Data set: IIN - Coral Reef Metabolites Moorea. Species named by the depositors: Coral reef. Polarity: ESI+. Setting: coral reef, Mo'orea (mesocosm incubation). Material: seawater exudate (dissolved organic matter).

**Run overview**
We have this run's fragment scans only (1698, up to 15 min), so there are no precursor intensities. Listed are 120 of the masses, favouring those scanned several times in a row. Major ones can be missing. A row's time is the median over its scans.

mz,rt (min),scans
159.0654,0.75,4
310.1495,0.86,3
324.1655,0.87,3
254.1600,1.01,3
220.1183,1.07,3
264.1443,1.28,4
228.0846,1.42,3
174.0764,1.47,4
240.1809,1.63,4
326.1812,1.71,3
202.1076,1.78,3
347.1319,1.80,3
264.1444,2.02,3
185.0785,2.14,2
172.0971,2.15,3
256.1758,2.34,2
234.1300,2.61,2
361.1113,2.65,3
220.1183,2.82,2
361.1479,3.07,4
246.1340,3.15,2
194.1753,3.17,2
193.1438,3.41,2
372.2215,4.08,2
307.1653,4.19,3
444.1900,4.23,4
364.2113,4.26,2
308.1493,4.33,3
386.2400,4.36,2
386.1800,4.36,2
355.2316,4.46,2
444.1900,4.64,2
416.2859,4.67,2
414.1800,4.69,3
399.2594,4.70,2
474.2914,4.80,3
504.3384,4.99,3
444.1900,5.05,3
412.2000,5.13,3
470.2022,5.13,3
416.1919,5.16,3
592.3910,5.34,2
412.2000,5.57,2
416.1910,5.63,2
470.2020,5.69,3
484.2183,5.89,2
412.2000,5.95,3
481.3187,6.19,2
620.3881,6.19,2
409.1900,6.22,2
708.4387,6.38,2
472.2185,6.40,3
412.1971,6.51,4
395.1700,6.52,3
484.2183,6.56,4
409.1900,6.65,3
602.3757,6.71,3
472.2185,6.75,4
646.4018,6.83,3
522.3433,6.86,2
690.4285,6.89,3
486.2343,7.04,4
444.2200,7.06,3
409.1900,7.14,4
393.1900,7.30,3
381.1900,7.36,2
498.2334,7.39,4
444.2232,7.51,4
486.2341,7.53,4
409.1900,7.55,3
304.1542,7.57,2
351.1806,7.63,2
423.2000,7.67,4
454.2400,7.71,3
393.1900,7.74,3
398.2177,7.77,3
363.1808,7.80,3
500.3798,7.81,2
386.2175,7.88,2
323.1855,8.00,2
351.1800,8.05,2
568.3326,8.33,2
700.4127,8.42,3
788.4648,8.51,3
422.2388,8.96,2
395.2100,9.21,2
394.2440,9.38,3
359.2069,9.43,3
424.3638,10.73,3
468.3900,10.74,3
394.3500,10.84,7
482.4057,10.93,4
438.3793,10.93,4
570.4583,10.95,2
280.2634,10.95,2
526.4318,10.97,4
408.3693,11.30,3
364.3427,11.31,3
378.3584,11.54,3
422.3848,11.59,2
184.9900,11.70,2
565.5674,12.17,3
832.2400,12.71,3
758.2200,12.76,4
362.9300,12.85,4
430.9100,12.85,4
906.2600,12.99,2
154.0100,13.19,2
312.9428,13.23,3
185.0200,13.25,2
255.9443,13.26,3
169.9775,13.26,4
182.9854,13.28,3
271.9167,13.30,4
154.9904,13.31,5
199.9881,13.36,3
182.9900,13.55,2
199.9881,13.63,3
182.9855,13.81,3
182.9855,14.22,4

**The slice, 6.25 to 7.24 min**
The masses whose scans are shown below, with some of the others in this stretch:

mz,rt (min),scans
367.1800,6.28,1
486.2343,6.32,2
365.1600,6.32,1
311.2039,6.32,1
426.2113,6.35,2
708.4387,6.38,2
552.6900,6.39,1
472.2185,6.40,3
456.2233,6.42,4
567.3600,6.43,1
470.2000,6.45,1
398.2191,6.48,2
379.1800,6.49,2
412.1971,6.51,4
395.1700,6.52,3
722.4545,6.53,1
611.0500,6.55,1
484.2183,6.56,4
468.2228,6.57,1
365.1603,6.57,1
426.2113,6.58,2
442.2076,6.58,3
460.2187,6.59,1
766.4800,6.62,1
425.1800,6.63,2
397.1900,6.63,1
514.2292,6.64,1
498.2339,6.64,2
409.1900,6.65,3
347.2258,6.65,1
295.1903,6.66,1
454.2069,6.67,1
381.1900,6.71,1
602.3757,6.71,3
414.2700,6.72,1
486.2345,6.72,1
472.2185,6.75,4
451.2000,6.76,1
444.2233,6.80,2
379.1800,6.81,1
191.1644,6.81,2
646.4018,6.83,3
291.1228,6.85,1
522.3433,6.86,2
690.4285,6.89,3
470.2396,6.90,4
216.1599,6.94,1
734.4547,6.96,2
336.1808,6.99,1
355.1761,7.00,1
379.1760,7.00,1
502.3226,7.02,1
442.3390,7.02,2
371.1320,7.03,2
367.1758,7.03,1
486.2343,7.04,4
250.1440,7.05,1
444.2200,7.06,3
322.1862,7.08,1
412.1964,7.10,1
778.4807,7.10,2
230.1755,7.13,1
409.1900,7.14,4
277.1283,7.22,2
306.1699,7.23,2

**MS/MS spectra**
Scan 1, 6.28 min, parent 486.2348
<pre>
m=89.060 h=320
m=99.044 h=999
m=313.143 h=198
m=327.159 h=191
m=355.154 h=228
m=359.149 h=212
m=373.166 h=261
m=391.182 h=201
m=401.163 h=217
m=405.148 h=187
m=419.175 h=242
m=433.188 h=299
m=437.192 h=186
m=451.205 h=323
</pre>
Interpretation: C23H36NO10+; most likely C23H32O10 as [M+NH4]+. No structure assigned.
Annotated peaks:
  89.060: C4H9O2+
  99.044: C5H7O2+
  327.159: C20H23O4+
  355.154: C21H23O5+
  359.149: C20H23O6+
  373.166: C21H25O6+
  433.188: C23H29O8+ loss of 2 H2O + NH3

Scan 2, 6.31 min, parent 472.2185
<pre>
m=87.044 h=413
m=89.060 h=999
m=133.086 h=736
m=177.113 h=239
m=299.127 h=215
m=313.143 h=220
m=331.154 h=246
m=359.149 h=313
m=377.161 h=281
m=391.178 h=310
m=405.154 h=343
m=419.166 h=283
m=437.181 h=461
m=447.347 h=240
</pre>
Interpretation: C22H34NO10+; most likely C22H30O10 as [M+NH4]+. No structure assigned.
Annotated peaks:
  87.044: C4H7O2+
  89.060: C4H9O2+
  133.086: C6H13O3+
  177.113: C8H17O4+
  313.143: C19H21O4+
  331.154: C19H23O5+
  359.149: C20H23O6+
  377.161: C20H25O7+
  405.154: C21H25O8+
  437.181: C22H29O9+ loss of H2O + NH3

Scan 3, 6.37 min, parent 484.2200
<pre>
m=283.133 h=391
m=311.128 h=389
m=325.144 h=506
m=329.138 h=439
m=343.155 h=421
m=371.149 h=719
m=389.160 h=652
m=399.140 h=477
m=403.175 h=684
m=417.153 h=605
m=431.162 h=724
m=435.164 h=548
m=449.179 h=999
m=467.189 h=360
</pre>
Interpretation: Ion formula C23H34NO10+; adduct and structure open. This scan alone may not settle the call.
Annotated peaks:
  325.144: C20H21O4+
  343.155: C20H23O5+
  371.149: C21H23O6+
  389.160: C21H25O7+
  403.175: C22H27O7+
  435.164: C22H27O9+

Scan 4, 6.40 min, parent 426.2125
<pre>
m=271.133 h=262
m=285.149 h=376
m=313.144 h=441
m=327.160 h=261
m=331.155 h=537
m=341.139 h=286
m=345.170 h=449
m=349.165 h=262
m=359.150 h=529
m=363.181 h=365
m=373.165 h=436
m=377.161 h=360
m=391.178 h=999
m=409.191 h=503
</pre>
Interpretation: Ion formula C21H32NO8+; adduct and structure open.
Annotated peaks:
  285.149: C18H21O3+
  313.144: C19H21O4+
  327.160: C20H23O4+
  331.155: C19H23O5+
  341.139: C20H21O5+
  345.170: C20H25O5+
  349.165: C19H25O6+ loss of C2H7NO2
  359.150: C20H23O6+
  363.181: C20H27O6+ loss of CH5NO2
  373.165: C21H25O6+ loss of 2 H2O + NH3
  377.161: C20H25O7+

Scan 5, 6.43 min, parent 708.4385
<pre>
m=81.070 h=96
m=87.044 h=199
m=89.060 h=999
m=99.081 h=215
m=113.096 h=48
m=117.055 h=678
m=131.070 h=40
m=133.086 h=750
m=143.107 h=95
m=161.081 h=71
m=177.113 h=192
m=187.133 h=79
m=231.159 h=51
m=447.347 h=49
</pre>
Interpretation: Ion formula probably C31H66NO16+.
Annotated peaks:
  81.070: C6H9+
  87.044: C4H7O2+
  89.060: C4H9O2+
  99.081: C6H11O+
  113.096: C7H13O+
  117.055: C5H9O3+
  133.086: C6H13O3+
  143.107: C8H15O2+
  161.081: C7H13O4+
  177.113: C8H17O4+
  187.133: C10H19O3+
  231.159: C12H23O4+

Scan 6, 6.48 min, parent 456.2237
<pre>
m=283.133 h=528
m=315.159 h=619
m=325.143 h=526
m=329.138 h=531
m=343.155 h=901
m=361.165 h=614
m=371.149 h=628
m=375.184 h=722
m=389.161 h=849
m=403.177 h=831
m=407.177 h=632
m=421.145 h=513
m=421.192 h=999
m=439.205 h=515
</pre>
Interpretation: Ion formula C22H34NO9+; adduct and structure open.
Annotated peaks:
  315.159: C19H23O4+
  325.143: C20H21O4+
  329.138: C19H21O5+
  343.155: C20H23O5+
  361.165: C20H25O6+
  371.149: C21H23O6+
  389.161: C21H25O7+
  403.177: C22H27O7+ loss of 2 H2O + NH3

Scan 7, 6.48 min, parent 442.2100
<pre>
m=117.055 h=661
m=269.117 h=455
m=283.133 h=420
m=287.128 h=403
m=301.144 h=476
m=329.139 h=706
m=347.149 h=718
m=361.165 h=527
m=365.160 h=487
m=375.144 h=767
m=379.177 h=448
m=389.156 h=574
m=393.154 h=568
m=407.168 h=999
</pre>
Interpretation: Ion formula C21H32NO9+; adduct and structure open.
Annotated peaks:
  117.055: C5H9O3+
  283.133: C18H19O3+
  301.144: C18H21O4+
  329.139: C19H21O5+
  347.149: C19H23O6+
  361.165: C20H25O6+
  365.160: C19H25O7+ loss of C2H7NO2
  375.144: C20H23O7+
  379.177: C20H27O7+ loss of CH5NO2
  393.154: C20H25O8+

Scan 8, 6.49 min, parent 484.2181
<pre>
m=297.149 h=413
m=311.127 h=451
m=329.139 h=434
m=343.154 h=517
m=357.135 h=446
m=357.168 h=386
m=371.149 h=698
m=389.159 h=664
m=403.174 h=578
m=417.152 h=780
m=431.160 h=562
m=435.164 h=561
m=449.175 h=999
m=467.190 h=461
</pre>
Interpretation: C23H34NO10+; most likely C23H30O10 as [M+NH4]+. No structure assigned.
Annotated peaks:
  343.154: C20H23O5+
  357.135: C20H21O6+
  371.149: C21H23O6+
  389.159: C21H25O7+
  435.164: C22H27O9+
  467.190: C23H31O10+ loss of NH3

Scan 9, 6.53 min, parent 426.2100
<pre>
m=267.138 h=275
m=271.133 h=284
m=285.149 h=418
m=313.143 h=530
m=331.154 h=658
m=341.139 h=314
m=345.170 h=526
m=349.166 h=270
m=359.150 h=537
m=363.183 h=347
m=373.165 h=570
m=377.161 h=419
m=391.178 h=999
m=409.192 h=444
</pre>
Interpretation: C21H32NO8+; most likely C21H28O8 as [M+NH4]+. No structure assigned.
Annotated peaks:
  267.138: C18H19O2+
  285.149: C18H21O3+
  313.143: C19H21O4+
  331.154: C19H23O5+
  341.139: C20H21O5+
  345.170: C20H25O5+
  349.166: C19H25O6+ loss of C2H7NO2
  359.150: C20H23O6+
  373.165: C21H25O6+ loss of 2 H2O + NH3
  377.161: C20H25O7+

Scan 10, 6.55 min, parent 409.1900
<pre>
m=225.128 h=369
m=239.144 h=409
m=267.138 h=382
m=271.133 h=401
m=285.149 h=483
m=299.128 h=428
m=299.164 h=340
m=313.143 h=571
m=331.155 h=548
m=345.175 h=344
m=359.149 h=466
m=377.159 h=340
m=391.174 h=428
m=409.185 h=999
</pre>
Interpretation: Probably not a sample metabolite as such: calcium adduct ion, CaC17H36NO5Cl+.

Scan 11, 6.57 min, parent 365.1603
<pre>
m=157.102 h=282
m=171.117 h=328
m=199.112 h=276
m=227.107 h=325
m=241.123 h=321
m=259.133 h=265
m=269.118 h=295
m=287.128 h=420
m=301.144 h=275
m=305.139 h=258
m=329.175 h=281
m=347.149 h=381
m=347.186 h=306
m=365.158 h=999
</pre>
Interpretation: C19H25O7+; most likely C19H24O7 as [M+H]+. No structure assigned.
Annotated peaks:
  157.102: C12H13+
  171.117: C13H15+ loss of C6H10O7
  199.112: C14H15O+ loss of C5H10O6
  227.107: C15H15O2+ loss of C4H10O5
  241.123: C16H17O2+ loss of C3H8O5
  259.133: C16H19O3+ loss of C3H6O4
  269.118: C17H17O3+
  287.128: C17H19O4+ loss of C2H6O3
  301.144: C18H21O4+ loss of CH2O2 + H2O
  305.139: C17H21O5+ loss of C2H4O2
  347.149: C19H23O6+ loss of H2O
  365.158: C19H25O7+ precursor

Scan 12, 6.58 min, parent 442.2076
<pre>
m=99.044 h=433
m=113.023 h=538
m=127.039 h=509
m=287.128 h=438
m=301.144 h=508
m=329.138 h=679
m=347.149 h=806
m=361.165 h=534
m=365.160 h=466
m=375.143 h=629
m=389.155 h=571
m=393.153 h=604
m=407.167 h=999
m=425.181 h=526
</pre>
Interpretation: Ion formula C21H32NO9+; adduct and structure open.
Annotated peaks:
  99.044: C5H7O2+
  113.023: C5H5O3+
  127.039: C6H7O3+
  301.144: C18H21O4+
  329.138: C19H21O5+
  347.149: C19H23O6+
  361.165: C20H25O6+
  365.160: C19H25O7+ loss of C2H7NO2
  375.143: C20H23O7+
  425.181: C21H29O9+ loss of NH3

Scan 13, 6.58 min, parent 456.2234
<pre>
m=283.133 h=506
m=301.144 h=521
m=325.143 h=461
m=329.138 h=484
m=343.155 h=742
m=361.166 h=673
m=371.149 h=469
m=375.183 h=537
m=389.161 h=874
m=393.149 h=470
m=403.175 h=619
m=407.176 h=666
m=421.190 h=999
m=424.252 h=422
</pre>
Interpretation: Ion formula C22H34NO9+; adduct and structure open.
Annotated peaks:
  325.143: C20H21O4+
  329.138: C19H21O5+
  343.155: C20H23O5+
  361.166: C20H25O6+
  371.149: C21H23O6+
  389.161: C21H25O7+
  403.175: C22H27O7+ loss of 2 H2O + NH3

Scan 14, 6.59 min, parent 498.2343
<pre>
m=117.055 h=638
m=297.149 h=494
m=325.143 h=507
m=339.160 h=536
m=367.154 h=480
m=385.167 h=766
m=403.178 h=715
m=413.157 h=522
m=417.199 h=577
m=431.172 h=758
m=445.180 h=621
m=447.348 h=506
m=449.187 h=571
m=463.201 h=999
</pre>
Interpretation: Ion formula C24H36NO10+; adduct and structure open.
Annotated peaks:
  117.055: C5H9O3+
  339.160: C21H23O4+
  367.154: C22H23O5+
  417.199: C19H31NO9+•
  431.172: C23H27O8+

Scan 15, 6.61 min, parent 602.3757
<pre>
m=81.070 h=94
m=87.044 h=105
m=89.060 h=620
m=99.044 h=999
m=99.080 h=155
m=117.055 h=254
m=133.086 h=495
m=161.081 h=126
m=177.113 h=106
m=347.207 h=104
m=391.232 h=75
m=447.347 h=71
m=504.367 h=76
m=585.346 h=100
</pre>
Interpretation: C27H56NO13+; most likely C27H52O13 as [M+NH4]+. No structure assigned. This scan alone may not settle the call.
Annotated peaks:
  81.070: C6H9+
  87.044: C4H7O2+
  89.060: C4H9O2+
  99.044: C5H7O2+
  99.080: C6H11O+
  117.055: C5H9O3+
  133.086: C6H13O3+
  161.081: C7H13O4+
  177.113: C8H17O4+

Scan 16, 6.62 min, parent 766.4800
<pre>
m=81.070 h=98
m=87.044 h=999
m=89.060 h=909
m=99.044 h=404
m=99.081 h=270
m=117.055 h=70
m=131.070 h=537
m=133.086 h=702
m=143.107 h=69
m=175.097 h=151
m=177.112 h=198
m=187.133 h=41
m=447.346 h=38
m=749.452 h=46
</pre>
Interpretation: C34H72NO17+; most likely C34H68O17 as [M+NH4]+. No structure assigned.
Annotated peaks:
  81.070: C6H9+
  87.044: C4H7O2+
  89.060: C4H9O2+
  99.044: C5H7O2+
  99.081: C6H11O+
  117.055: C5H9O3+
  131.070: C6H11O3+
  133.086: C6H13O3+
  143.107: C8H15O2+
  175.097: C8H15O4+
  177.112: C8H17O4+
  187.133: C10H19O3+
  749.452: C34H69O17+ loss of NH3

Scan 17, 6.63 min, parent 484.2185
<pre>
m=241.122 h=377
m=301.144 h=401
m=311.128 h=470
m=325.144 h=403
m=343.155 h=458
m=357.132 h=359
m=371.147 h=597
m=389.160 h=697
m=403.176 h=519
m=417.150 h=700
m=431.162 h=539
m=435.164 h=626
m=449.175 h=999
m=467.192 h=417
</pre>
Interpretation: Ion formula C23H34NO10+; adduct and structure open.
Annotated peaks:
  241.122: C16H17O2+
  301.144: C18H21O4+ loss of C5H13NO6
  325.144: C20H21O4+
  343.155: C20H23O5+
  357.132: C20H21O6+
  389.160: C21H25O7+
  403.176: C22H27O7+
  435.164: C22H27O9+
  467.192: C23H31O10+ loss of NH3

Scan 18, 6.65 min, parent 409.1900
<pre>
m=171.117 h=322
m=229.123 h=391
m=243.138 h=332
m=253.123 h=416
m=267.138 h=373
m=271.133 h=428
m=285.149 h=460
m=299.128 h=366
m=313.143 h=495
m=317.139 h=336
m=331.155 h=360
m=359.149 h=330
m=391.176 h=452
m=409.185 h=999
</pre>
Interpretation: Probably not a sample metabolite as such: calcium adduct ion, CaC17H36NO5Cl+.

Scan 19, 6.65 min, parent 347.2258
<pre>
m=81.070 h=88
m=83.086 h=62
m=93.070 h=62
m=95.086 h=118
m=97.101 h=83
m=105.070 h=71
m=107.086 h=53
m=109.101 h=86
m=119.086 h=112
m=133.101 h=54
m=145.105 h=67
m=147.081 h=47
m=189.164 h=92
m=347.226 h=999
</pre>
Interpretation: Low-mass fragments fit 133.101 C10H13+, 119.086 C9H11+, 109.101 C8H13+, 107.086 C8H11+, 105.070 C8H9+, 97.101 C7H13+, 95.086 C7H11+, 93.070 C7H9+, 83.086 C6H11+, 81.070 C6H9+. Tentative formulas, best first: C18H35O4S+, score 0.26. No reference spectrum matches.

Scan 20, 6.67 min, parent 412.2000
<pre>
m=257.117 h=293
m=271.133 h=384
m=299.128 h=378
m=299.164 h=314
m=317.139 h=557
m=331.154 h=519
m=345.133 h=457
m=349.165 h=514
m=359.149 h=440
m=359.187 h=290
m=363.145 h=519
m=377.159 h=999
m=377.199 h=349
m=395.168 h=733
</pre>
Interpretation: No confident formula. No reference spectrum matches.

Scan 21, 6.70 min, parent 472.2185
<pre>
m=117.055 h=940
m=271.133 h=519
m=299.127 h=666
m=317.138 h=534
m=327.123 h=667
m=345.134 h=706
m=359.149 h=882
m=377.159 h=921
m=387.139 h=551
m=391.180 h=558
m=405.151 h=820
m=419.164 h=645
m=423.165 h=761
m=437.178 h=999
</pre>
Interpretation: Ion formula C22H34NO10+; adduct and structure open.
Annotated peaks:
  117.055: C5H9O3+
  327.123: C19H19O5+
  345.134: C19H21O6+
  359.149: C20H23O6+
  377.159: C20H25O7+
  423.165: C21H27O9+

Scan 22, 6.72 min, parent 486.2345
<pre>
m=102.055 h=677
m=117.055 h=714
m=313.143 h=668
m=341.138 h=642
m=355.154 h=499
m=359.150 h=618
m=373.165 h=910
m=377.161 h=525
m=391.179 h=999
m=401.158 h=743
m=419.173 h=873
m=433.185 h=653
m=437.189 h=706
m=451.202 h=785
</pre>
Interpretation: Ion formula C23H36NO10+; adduct and structure open.
Annotated peaks:
  117.055: C5H9O3+
  341.138: C20H21O5+
  355.154: C21H23O5+
  359.150: C20H23O6+
  373.165: C21H25O6+
  377.161: C20H25O7+
  433.185: C23H29O8+ loss of 2 H2O + NH3

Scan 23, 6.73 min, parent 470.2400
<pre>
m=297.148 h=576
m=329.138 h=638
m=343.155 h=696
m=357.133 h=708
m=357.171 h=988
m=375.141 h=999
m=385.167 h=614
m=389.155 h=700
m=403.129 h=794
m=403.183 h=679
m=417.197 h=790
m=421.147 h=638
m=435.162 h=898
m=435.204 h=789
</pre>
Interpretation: Ion formula C23H36NO9+; adduct and structure open.

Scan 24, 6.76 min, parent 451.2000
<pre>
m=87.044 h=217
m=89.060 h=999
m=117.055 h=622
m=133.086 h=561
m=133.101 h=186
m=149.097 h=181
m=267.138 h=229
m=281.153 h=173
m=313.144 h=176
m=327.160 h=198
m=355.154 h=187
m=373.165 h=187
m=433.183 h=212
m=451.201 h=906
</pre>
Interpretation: Low-mass fragments fit 149.097 C10H13O+, 133.101 C10H13+, 133.086 C6H13O3+, 117.055 C5H9O3+, 89.060 C4H9O2+, 87.044 C4H7O2+. Often a marker: 133.086 (polyethylene glycol unit), 89.060 (polyethylene glycol unit); isomers are possible. Tentative formulas, best first: C23H32ClN2O5+, score 0.20. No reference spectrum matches.

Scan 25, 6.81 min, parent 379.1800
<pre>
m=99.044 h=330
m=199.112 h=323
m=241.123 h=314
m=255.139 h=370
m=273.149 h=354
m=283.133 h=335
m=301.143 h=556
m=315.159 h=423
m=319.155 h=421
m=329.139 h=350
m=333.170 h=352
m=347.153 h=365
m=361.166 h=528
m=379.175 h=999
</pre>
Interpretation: Probably not a sample metabolite as such: calcium adduct ion, CaC16H34NO4Cl+.

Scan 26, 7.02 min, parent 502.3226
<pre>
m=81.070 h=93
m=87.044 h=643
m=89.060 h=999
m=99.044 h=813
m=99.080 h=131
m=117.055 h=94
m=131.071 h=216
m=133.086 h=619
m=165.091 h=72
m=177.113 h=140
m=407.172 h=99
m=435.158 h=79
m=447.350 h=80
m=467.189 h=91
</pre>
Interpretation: Tentative formulas, best first: C22H48NO11+, score 0.52. The first would be C22H44O11 as [M+NH4]+. Under C22H48NO11+: fragment formulas: 177.113 C8H17O4+, 165.091 C10H13O2+, 133.086 C6H13O3+, 131.071 C6H11O3+, 117.055 C5H9O3+, 99.080 C6H11O+, 99.044 C5H7O2+, 89.060 C4H9O2+, 87.044 C4H7O2+, 81.070 C6H9+. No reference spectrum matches.

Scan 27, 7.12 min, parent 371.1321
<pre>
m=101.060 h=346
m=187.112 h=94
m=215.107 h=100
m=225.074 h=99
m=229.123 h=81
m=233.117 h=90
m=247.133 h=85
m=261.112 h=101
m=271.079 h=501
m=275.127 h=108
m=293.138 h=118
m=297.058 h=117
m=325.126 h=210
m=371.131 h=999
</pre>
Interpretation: C15H24NaO9+; most likely C15H24O9 as [M+Na]+. No structure assigned. This scan alone may not settle the call.
Annotated peaks:
  101.060: C5H9O2+
  187.112: C13H15O+
  215.107: C14H15O2+
  225.074: C9H14NaO5+ loss of C6H10O4
  233.117: C14H17O3+
  271.079: C10H16NaO7+ loss of C5H8O2
  297.058: C11H14NaO8+ loss of C4H10O
  325.126: C14H22NaO7+ loss of CH2O2
  371.131: C15H24NaO9+ precursor

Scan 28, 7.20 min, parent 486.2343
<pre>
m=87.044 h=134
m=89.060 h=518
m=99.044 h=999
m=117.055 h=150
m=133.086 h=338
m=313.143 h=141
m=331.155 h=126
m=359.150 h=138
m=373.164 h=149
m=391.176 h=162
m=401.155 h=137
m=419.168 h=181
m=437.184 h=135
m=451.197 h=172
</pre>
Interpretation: C23H36NO10+; most likely C23H32O10 as [M+NH4]+. No structure assigned.
Annotated peaks:
  87.044: C4H7O2+
  89.060: C4H9O2+
  99.044: C5H7O2+
  117.055: C5H9O3+
  133.086: C6H13O3+
  359.150: C20H23O6+
  373.164: C21H25O6+
  391.176: C21H27O7+
  451.197: C23H31O9+ loss of H2O + NH3

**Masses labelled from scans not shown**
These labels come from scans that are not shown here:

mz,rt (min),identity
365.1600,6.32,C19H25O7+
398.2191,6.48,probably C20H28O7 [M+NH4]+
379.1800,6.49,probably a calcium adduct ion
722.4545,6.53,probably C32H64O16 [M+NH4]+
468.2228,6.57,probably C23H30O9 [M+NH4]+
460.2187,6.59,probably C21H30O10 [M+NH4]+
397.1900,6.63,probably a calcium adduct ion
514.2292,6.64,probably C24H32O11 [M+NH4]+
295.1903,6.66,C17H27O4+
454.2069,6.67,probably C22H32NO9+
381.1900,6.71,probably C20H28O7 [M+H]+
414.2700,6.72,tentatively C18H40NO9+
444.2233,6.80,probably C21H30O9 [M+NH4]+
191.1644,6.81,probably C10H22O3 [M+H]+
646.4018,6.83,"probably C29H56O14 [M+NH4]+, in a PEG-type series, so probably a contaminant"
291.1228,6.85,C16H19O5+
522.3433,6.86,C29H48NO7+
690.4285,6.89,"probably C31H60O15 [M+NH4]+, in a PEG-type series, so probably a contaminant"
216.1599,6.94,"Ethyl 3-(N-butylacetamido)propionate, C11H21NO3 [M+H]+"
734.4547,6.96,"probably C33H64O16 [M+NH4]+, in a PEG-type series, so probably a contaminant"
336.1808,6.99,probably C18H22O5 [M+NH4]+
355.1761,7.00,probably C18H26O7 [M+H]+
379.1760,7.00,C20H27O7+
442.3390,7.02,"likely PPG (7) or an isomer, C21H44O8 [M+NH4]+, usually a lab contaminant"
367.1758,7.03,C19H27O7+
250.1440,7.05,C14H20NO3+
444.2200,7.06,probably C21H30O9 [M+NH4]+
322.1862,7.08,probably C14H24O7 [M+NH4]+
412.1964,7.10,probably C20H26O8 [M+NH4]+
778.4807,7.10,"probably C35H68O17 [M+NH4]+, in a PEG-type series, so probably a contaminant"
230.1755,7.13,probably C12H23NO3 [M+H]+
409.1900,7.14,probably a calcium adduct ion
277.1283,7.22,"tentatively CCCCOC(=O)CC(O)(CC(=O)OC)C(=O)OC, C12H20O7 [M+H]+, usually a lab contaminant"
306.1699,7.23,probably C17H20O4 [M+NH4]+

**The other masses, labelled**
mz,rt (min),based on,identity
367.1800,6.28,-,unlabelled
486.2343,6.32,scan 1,probably C23H32O10 [M+NH4]+
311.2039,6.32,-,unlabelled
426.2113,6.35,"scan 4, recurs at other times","C21H32NO8+ (perhaps background, or a peak's tail)"
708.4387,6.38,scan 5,"tentatively C31H66NO16+, in a PEG-type series, so probably a contaminant"
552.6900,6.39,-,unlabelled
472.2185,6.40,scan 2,probably C22H30O10 [M+NH4]+
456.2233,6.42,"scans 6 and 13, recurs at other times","C22H34NO9+ (perhaps background, or a peak's tail)"
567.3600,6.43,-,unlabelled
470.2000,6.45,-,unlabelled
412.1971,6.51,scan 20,unlabelled
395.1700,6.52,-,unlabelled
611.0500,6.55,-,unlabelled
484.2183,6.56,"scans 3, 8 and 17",probably C23H30O10 [M+NH4]+
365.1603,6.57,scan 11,probably C19H24O7 [M+H]+
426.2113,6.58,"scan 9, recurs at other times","probably C21H28O8 [M+NH4]+ (perhaps background, or a peak's tail)"
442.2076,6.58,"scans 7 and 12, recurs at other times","C21H32NO9+ (perhaps background, or a peak's tail)"
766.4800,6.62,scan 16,probably C34H68O17 [M+NH4]+
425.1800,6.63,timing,probably [M+H-H2O]+ of the molecule that gives 460.2187 (C21H30O10)
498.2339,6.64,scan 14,C24H36NO10+
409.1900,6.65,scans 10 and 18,probably a calcium adduct ion
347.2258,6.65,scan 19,unlabelled
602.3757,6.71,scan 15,"probably C27H52O13 [M+NH4]+, in a PEG-type series, so probably a contaminant"
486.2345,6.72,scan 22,C23H36NO10+
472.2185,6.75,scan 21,C22H34NO10+
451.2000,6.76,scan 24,unlabelled
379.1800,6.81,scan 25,probably a calcium adduct ion
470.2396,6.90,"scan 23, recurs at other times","probably C23H36NO9+ (perhaps background, or a peak's tail)"
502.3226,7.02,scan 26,unlabelled
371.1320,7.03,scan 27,probably C15H24O9 [M+Na]+
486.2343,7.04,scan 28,probably C23H32O10 [M+NH4]+

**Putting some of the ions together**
- At 6.59 min, 2 masses probably come from one molecule, C21H30O10: 460.2187 [M+NH4]+ and 425.1800 [M+H-H2O]+.